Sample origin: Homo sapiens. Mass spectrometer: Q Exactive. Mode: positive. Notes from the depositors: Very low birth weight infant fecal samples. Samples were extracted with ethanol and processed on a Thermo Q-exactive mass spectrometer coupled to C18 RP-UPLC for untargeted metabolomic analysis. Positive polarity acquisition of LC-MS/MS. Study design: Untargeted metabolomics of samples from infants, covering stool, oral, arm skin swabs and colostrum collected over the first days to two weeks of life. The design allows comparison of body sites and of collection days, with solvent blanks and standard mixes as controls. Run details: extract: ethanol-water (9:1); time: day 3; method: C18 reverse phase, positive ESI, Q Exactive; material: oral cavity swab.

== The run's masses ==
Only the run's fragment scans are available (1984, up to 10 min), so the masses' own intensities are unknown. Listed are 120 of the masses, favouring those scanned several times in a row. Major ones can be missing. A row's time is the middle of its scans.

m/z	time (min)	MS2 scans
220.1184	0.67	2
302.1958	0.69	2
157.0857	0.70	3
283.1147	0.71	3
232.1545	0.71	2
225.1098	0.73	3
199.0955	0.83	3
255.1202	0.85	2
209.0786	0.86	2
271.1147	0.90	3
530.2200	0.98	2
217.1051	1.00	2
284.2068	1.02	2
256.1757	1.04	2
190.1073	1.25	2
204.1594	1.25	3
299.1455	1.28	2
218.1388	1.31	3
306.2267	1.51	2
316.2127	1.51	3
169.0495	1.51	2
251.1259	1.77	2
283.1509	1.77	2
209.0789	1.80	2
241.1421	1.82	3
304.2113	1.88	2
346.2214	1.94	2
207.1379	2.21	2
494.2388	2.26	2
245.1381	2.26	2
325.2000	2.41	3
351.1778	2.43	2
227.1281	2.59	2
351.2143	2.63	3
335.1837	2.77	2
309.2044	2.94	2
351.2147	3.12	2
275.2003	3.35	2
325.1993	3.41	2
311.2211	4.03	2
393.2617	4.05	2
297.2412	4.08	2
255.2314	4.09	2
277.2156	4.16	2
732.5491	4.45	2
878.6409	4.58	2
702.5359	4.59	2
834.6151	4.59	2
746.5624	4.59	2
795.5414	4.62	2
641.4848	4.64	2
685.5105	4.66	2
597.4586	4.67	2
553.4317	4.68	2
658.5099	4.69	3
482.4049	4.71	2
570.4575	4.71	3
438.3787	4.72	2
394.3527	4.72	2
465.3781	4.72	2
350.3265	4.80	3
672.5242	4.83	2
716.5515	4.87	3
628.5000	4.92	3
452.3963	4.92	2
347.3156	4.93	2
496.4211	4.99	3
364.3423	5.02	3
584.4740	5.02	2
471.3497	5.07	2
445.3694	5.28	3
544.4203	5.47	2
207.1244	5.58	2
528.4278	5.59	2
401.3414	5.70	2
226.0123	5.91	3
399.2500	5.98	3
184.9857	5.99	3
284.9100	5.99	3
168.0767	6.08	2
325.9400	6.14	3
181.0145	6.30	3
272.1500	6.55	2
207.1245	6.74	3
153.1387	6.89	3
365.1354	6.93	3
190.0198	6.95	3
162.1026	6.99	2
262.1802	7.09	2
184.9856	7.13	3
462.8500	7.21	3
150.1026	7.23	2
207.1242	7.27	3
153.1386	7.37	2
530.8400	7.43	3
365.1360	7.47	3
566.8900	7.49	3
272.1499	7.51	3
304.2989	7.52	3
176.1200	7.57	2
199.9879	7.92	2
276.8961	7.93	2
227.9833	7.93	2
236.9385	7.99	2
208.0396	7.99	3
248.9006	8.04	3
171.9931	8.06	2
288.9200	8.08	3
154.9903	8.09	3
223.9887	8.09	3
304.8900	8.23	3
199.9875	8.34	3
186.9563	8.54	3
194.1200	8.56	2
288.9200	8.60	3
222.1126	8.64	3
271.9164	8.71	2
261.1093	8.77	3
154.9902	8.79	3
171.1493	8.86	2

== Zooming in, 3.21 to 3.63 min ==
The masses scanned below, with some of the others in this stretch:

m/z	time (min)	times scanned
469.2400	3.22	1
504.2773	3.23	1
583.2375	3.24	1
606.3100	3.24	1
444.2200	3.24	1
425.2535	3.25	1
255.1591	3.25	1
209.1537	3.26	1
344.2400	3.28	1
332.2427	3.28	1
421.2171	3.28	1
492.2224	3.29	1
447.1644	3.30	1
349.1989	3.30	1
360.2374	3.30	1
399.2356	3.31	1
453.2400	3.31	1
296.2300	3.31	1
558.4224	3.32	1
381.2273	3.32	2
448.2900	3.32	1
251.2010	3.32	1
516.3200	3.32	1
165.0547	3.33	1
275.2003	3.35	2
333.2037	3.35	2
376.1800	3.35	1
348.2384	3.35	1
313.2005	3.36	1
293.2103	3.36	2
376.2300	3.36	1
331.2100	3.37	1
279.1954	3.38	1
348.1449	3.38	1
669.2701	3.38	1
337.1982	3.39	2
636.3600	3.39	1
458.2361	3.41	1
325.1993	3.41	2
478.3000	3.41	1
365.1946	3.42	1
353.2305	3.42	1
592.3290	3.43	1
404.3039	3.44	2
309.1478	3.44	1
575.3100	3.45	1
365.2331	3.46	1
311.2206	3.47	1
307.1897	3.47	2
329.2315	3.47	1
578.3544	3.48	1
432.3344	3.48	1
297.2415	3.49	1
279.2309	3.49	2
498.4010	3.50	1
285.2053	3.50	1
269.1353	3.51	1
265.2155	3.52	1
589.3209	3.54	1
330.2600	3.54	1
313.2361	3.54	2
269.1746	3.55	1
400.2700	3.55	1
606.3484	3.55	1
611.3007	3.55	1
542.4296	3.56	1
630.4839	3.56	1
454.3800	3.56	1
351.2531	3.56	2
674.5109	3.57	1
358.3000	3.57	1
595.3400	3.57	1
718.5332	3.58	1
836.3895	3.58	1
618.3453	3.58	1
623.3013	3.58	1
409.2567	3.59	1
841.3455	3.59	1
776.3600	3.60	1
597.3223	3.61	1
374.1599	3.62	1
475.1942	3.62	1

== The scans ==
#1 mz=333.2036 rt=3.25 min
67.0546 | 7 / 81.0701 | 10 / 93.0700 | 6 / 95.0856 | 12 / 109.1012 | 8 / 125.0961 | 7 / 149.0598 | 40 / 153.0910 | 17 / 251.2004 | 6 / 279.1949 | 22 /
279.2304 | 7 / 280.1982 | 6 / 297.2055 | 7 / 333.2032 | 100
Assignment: Ion formula probably C20H29O4+. Possibly formed in the source.

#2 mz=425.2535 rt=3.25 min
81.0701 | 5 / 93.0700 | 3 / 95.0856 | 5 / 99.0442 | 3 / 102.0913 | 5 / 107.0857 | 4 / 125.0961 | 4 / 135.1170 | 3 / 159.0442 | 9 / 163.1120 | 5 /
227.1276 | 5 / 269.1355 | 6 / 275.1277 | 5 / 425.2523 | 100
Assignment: Ion formula probably C21H38NaO7+. This scan alone may not settle the call.

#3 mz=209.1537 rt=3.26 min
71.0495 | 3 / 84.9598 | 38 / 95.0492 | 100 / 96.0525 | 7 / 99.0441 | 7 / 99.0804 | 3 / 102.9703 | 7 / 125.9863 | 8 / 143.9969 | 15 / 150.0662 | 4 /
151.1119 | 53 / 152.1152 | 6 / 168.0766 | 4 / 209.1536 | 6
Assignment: Assigned product ions: 151.1119 C10H15O+, 99.0441 C5H7O2+, 95.0492 C6H7O+. Ion C13H21O2+, likely [M+H]+ of C13H20O2; structure open.

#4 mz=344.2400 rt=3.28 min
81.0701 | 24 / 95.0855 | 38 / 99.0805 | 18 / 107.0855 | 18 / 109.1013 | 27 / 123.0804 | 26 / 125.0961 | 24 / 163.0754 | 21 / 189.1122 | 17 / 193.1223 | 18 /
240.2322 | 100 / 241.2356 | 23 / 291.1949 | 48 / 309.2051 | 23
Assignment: Ion formula probably C18H34NO5+. This scan alone may not settle the call.

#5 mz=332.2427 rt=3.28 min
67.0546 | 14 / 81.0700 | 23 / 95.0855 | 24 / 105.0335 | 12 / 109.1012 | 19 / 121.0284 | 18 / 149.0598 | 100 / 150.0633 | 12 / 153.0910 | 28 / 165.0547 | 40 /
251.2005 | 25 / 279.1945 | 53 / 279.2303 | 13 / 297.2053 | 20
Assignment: Fragment formulas: 279.1945 C17H27O3+, 149.0598 C9H9O2+. [M+NH4]+ of C17H30O5; a weak lead is 5-oxoheptadecanedioic acid, O=C(O)CCCCCCCCCCCC(=O)CCCC(=O)O or something close to it. Likely class: Fatty Acyls.

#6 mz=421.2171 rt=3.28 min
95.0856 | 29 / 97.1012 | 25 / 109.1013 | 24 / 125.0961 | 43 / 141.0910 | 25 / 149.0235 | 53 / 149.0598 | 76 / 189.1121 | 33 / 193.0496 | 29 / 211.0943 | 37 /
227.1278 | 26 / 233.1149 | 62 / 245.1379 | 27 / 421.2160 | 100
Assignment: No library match. Formula: undetermined. Low-mass fragments fit 109.1013 C8H13+, 97.1012 C7H13+, 95.0856 C7H11+.

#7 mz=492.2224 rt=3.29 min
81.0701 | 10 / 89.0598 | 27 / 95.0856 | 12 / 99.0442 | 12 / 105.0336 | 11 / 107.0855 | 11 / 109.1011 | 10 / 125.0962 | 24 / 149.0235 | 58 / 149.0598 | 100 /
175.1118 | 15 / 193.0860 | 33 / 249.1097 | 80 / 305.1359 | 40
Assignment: Ion C25H34NO9+, likely [M+NH4]+ of C25H30O9; structure open. This scan alone may not settle the call.

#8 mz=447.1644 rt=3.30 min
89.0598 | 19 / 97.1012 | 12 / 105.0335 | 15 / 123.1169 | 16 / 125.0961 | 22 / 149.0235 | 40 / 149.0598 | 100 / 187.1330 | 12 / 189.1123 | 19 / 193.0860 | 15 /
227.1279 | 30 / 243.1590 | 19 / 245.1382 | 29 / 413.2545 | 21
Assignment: Ion formula probably C23H27O9+.

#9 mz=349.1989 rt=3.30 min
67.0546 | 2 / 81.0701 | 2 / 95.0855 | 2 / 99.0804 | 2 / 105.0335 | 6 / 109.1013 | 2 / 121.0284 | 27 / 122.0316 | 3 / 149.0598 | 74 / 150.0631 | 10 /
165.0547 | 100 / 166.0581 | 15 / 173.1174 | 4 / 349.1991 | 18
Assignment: Ion formula probably C20H29O5+. This scan alone may not settle the call.

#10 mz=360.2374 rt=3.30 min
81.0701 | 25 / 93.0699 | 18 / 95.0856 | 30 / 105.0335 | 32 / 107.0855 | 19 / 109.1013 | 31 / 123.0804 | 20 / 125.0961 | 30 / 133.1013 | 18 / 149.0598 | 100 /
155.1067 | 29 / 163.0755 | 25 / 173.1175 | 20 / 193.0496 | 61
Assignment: Ion C18H34NO6+, likely [M+NH4]+ of C18H30O6; structure open.

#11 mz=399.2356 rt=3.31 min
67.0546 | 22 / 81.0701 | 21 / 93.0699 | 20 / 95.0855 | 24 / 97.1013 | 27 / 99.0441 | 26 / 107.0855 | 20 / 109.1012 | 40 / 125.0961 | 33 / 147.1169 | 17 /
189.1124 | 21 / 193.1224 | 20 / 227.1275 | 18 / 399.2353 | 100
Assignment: Ion formula probably C21H35O7+. This scan alone may not settle the call.

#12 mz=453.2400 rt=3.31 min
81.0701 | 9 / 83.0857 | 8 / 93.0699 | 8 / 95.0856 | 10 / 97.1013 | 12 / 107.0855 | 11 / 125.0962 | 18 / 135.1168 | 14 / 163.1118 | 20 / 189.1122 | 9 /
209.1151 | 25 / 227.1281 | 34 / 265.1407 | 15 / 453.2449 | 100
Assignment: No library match. Formula: undetermined. Low-mass fragments fit 135.1168 C10H15+, 107.0855 C8H11+, 97.1013 C7H13+, 95.0856 C7H11+, 81.0701 C6H9+.

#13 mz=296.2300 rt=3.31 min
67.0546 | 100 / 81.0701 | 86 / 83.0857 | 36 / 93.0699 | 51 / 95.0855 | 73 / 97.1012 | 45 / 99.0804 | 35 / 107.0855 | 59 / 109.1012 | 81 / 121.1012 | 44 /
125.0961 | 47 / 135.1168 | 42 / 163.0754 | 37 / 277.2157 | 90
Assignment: Ion C18H31O3+, likely [M+H]+ of C18H30O3; structure open. What was isolated is the M+1 isotope of that ion.

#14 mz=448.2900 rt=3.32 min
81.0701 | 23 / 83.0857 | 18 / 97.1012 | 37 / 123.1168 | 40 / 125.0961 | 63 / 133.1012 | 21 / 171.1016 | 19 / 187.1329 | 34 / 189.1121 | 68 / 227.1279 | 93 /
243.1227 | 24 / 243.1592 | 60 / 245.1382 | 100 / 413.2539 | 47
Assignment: Ion formula probably C22H42NO8+.

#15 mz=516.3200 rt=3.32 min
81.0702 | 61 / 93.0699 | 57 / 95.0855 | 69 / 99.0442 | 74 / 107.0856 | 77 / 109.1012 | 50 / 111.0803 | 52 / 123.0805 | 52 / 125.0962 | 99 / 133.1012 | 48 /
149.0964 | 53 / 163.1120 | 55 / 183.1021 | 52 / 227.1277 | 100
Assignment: Ion formula probably C26H46NO9+.
Chance of each structure for C26H42O9 [M+NH4]+:
- Pseudomonic acid D, CC(=CC(=O)OCCCCC=CCCC(=O)O)CC1OCC(CC2OC2C(C)C(C)O)C(O)C1O (43%)
- other (57%)

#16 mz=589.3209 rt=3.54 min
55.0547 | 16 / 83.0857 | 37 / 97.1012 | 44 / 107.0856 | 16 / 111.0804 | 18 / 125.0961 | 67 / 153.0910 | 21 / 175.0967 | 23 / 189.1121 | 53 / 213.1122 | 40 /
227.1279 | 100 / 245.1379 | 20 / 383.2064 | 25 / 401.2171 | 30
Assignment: Assigned product ions: 227.1279 C12H19O4+, 213.1122 C11H17O4+, 189.1121 C9H17O4+, 125.0961 C8H13O+, 97.1012 C7H13+, 83.0857 C6H11+. Ion formula probably C29H49O12+.

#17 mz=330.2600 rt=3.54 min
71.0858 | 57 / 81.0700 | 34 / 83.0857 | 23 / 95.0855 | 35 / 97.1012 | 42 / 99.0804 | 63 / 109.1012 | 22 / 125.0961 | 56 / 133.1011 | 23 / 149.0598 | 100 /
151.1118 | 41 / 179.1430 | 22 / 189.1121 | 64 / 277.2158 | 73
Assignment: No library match. Formula: undetermined. Low-mass fragments fit 97.1012 C7H13+, 95.0855 C7H11+, 83.0857 C6H11+, 81.0700 C6H9+, 71.0858 C5H11+.

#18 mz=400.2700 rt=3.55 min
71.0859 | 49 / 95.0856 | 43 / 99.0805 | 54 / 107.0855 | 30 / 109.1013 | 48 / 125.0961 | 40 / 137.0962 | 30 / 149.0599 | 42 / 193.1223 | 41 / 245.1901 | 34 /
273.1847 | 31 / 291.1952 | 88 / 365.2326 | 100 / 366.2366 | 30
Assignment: Ion C21H38NO6+, likely [M+NH4]+ of C21H34O6; structure open.

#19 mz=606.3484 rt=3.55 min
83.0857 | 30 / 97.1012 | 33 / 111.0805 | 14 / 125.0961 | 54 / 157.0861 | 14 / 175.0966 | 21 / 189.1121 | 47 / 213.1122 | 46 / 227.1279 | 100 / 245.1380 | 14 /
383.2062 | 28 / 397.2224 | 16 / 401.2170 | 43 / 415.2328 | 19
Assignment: Fragment formulas: 227.1279 C12H19O4+, 125.0961 C8H13O+. Ion formula probably C29H52NO12+.

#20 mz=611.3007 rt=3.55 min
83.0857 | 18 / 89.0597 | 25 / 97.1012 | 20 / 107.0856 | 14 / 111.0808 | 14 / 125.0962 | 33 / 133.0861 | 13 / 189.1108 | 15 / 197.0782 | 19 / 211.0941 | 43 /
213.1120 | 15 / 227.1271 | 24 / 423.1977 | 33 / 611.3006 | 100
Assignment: Ion formula probably C29H48NaO12+.

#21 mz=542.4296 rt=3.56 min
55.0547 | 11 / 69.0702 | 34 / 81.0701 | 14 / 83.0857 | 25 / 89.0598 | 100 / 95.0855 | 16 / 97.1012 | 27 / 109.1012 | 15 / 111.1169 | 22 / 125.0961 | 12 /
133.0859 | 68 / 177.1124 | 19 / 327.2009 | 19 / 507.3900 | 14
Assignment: Ion C27H60NO9+, likely [M+NH4]+ of C27H56O9; structure open. Likely class: Organooxygen compounds.
Chance of each structure for C27H56O9 [M+NH4]+:
- CCCCCCCCCCCC(O)COCCOCCOCCOCCOCCOCCOCCO (in silico) (9%)
- CCCCCCCCCCCCOCOCCOCCOCCOCCOCCOCCOCCO (5%)
- other (86%)

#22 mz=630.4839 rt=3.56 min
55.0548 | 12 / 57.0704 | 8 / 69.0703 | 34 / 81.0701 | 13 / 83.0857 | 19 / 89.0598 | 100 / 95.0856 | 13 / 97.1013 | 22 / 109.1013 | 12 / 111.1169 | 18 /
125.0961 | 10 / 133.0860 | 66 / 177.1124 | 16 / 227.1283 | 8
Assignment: Ion formula probably C31H68NO11+. This scan alone may not settle the call.
Chance of each structure for C31H64O11 [M+NH4]+:
- CCCCCCCCCCCOCCOCCOCCOCCOCCOCCOCCOCCOCCOCCO (19%)
- CCCCCC(CCCCC)OCCOCCOCCOCCOCCOCCOCCOCCOCCOCCO (4%)
- CCCCCCOCCOCCOCCOCCOCCOCCOCCOCCOCCOCCOCCCCC (4%)
- CCCCCCCOCCOCCOCCOCCOCCOCCOCCOCCOCCOCCOCCCC (3%)
- other (70%)

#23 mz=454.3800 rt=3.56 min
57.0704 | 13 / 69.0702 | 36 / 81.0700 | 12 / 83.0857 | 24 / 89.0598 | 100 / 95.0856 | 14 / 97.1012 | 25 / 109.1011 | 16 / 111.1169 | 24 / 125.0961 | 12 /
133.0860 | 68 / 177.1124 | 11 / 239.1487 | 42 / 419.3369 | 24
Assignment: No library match. Formula: undetermined. Low-mass fragments fit 111.1169 C8H15+, 97.1012 C7H13+, 89.0598 C4H9O2+, 83.0857 C6H11+, 69.0702 C5H9+. Possible markers: 89.0598 (polyethylene glycol unit).

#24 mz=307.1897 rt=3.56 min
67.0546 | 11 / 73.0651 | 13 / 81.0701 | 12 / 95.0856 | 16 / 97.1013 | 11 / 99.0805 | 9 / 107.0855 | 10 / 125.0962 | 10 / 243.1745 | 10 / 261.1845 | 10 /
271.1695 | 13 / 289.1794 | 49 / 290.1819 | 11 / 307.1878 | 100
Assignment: Ion formula probably C18H27O4+. This scan alone may not settle the call.

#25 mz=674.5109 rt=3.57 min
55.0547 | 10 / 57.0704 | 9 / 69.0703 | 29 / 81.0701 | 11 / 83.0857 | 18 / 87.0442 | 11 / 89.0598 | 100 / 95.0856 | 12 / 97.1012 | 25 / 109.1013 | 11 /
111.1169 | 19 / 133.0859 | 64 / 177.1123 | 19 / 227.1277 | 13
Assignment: [M+NH4]+ of C33H68O12; a weak lead is CCCCCCCCCCCOCCOCCOCCOCCOCCOCCOCCOCCOCCOCCOCCO or something close to it.

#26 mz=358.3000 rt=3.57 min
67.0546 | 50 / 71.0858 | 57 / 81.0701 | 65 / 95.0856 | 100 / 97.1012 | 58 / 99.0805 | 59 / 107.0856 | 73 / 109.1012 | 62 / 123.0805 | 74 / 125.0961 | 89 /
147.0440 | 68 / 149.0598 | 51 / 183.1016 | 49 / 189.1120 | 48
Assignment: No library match. Formula: undetermined. Low-mass fragments fit 109.1012 C8H13+, 107.0856 C8H11+, 97.1012 C7H13+, 95.0856 C7H11+, 81.0701 C6H9+.

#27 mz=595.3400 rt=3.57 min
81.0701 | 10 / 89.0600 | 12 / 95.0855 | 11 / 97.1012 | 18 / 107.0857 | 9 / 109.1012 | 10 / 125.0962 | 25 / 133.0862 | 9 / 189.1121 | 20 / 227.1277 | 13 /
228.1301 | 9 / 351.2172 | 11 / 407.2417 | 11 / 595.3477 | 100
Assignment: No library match. Formula: undetermined. Low-mass fragments fit 109.1012 C8H13+, 97.1012 C7H13+, 95.0855 C7H11+, 89.0600 C4H9O2+, 81.0701 C6H9+. Possible markers: 89.0600 (polyethylene glycol unit).

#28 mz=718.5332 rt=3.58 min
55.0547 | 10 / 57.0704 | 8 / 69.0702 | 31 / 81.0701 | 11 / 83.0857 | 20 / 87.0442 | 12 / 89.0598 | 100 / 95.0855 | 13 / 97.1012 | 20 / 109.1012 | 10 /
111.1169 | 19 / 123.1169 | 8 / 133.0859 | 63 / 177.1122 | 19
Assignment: Fragment formulas: 133.0859 C6H13O3+, 111.1169 C8H15+, 97.1012 C7H13+, 89.0598 C4H9O2+, 83.0857 C6H11+, 69.0702 C5H9+. [M+NH4]+ of C35H72O13; a weak lead is CCCCCCCCCCCOCCOCCOCCOCCOCCOCCOCCOCCOCCOCCOCCOCCO or something close to it.
Chance of each structure for C35H72O13 [M+NH4]+:
- CCCCCCCCCCCOCCOCCOCCOCCOCCOCCOCCOCCOCCOCCOCCOCCO (24%)
- other (76%)

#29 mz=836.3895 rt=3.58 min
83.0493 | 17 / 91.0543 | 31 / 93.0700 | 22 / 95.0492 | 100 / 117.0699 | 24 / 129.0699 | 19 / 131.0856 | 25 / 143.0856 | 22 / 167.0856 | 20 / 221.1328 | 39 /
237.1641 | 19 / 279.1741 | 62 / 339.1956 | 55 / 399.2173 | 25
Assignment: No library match. Formula: undetermined. Low-mass fragments fit 143.0856 C11H11+, 131.0856 C10H11+, 117.0699 C9H9+, 93.0700 C7H9+, 91.0543 C7H7+. Possible markers: 91.0543 (benzyl or tropylium).

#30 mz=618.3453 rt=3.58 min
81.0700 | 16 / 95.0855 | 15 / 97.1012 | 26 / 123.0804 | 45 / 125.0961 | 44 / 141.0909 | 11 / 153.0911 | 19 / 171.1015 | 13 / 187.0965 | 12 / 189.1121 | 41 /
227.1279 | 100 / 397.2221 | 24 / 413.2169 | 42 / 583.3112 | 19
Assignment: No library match. Formula: undetermined. Neutral losses: H2O + NH3 to 583.3112. Low-mass fragments fit 97.1012 C7H13+, 95.0855 C7H11+, 81.0700 C6H9+.

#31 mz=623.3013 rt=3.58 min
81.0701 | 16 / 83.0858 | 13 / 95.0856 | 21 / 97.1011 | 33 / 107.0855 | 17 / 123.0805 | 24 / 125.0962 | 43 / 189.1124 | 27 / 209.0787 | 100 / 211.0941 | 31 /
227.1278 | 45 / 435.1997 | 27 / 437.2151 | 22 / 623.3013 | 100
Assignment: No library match. Formula: undetermined. Low-mass fragments fit 107.0855 C8H11+, 97.1011 C7H13+, 95.0856 C7H11+, 83.0858 C6H11+, 81.0701 C6H9+.

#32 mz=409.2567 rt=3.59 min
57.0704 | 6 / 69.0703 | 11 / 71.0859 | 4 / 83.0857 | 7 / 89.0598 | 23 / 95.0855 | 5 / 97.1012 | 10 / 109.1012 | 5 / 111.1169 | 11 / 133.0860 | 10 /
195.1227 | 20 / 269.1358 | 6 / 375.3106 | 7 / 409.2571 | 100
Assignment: Ion C21H38NaO6+, likely [M+Na]+ of C21H38O6; structure open. This ion alone may not settle the call.

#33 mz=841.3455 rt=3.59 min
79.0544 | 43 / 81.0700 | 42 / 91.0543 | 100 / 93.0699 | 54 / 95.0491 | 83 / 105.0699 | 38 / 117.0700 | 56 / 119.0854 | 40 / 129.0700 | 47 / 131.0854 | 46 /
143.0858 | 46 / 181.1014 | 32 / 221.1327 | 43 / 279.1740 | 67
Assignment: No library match. Formula: undetermined. Low-mass fragments fit 131.0854 C10H11+, 129.0700 C10H9+, 117.0700 C9H9+, 93.0699 C7H9+, 91.0543 C7H7+. Possible markers: 91.0543 (benzyl or tropylium).

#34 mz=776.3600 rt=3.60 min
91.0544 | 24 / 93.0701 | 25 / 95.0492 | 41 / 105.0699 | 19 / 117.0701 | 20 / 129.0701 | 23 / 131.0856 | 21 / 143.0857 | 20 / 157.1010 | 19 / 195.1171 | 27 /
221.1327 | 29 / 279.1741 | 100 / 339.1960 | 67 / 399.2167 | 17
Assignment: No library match. Formula: undetermined. Low-mass fragments fit 131.0856 C10H11+, 129.0701 C10H9+, 117.0701 C9H9+, 93.0701 C7H9+, 91.0544 C7H7+. Possible markers: 91.0544 (benzyl or tropylium).

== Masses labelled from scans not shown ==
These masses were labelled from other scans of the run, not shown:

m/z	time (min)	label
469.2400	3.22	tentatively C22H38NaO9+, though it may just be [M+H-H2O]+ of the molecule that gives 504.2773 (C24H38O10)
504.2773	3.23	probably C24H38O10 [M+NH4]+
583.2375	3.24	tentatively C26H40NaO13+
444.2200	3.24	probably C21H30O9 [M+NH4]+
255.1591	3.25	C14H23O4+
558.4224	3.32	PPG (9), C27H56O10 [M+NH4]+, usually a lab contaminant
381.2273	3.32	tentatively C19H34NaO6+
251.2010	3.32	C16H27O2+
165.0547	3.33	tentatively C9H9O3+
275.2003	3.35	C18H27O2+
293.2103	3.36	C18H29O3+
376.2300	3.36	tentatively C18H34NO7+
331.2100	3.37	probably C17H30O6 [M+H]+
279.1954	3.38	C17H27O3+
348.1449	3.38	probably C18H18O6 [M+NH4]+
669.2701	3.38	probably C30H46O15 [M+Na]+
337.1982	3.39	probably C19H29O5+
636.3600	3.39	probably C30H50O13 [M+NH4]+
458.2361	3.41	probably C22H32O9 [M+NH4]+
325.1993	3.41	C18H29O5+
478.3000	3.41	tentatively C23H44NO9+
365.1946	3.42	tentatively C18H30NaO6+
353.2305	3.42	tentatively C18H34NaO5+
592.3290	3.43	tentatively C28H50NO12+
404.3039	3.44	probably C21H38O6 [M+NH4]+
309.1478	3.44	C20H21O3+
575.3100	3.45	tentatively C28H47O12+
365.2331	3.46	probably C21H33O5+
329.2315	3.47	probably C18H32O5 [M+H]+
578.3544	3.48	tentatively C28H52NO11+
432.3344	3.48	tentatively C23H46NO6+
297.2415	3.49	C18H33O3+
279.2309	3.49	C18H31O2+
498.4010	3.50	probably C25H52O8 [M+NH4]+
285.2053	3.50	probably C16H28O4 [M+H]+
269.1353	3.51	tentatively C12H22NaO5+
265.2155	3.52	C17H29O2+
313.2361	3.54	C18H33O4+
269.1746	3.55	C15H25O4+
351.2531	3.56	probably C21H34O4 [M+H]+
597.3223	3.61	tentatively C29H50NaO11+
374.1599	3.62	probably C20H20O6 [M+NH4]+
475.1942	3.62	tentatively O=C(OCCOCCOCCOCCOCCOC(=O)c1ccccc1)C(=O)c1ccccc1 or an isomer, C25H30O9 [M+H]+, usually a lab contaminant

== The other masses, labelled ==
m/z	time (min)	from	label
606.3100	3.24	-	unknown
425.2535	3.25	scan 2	tentatively C21H38NaO7+
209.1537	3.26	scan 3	probably C13H20O2 [M+H]+
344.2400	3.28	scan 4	tentatively C18H34NO5+
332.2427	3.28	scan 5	tentatively 5-oxoheptadecanedioic acid or an isomer, C17H30O5 [M+NH4]+
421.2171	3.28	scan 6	unknown
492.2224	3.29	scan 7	probably C25H30O9 [M+NH4]+
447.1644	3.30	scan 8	tentatively C23H27O9+
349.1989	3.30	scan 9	tentatively C20H29O5+
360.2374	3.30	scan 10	probably C18H30O6 [M+NH4]+
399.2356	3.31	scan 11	tentatively C21H35O7+
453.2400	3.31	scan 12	unknown
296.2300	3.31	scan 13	perhaps an isotope peak of C18H31O3+
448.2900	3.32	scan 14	tentatively C22H42NO8+
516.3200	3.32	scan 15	tentatively C26H46NO9+
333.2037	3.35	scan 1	tentatively C20H29O4+
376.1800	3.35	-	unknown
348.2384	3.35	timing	probably [M+NH4]+ of the molecule that gives 331.2100 (C17H30O6)
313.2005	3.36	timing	probably [M+H-H2O]+ of the molecule that gives 331.2100 (C17H30O6)
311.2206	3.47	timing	probably [M+H-H2O]+ of the molecule that gives 329.2315 (C18H32O5)
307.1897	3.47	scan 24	tentatively C18H27O4+
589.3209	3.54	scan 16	tentatively C29H49O12+
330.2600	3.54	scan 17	unknown
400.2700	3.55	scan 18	probably C21H34O6 [M+NH4]+
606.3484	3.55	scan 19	tentatively C29H52NO12+
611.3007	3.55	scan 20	tentatively C29H48NaO12+
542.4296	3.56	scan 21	probably C27H56O9 [M+NH4]+
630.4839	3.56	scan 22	tentatively C31H68NO11+
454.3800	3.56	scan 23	unknown
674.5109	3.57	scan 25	tentatively CCCCCCCCCCCOCCOCCOCCOCCOCCOCCOCCOCCOCCOCCOCCO or an isomer, C33H68O12 [M+NH4]+, usually a lab contaminant
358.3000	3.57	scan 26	unknown
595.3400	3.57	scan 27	unknown
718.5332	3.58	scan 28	tentatively CCCCCCCCCCCOCCOCCOCCOCCOCCOCCOCCOCCOCCOCCOCCOCCO or an isomer, C35H72O13 [M+NH4]+, usually a lab contaminant
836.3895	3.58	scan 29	unknown
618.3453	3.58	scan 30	unknown
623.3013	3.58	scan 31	unknown
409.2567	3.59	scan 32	probably C21H38O6 [M+Na]+
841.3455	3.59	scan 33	unknown
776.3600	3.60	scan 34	unknown

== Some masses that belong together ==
- At 3.37 min, 3 masses probably come from one molecule, C17H30O6: 331.2100 [M+H]+, 348.2384 [M+NH4]+ and 313.2005 [M+H-H2O]+.
- At 3.47 min, 2 masses probably come from one molecule, C18H32O5: 329.2315 [M+H]+ and 311.2206 [M+H-H2O]+.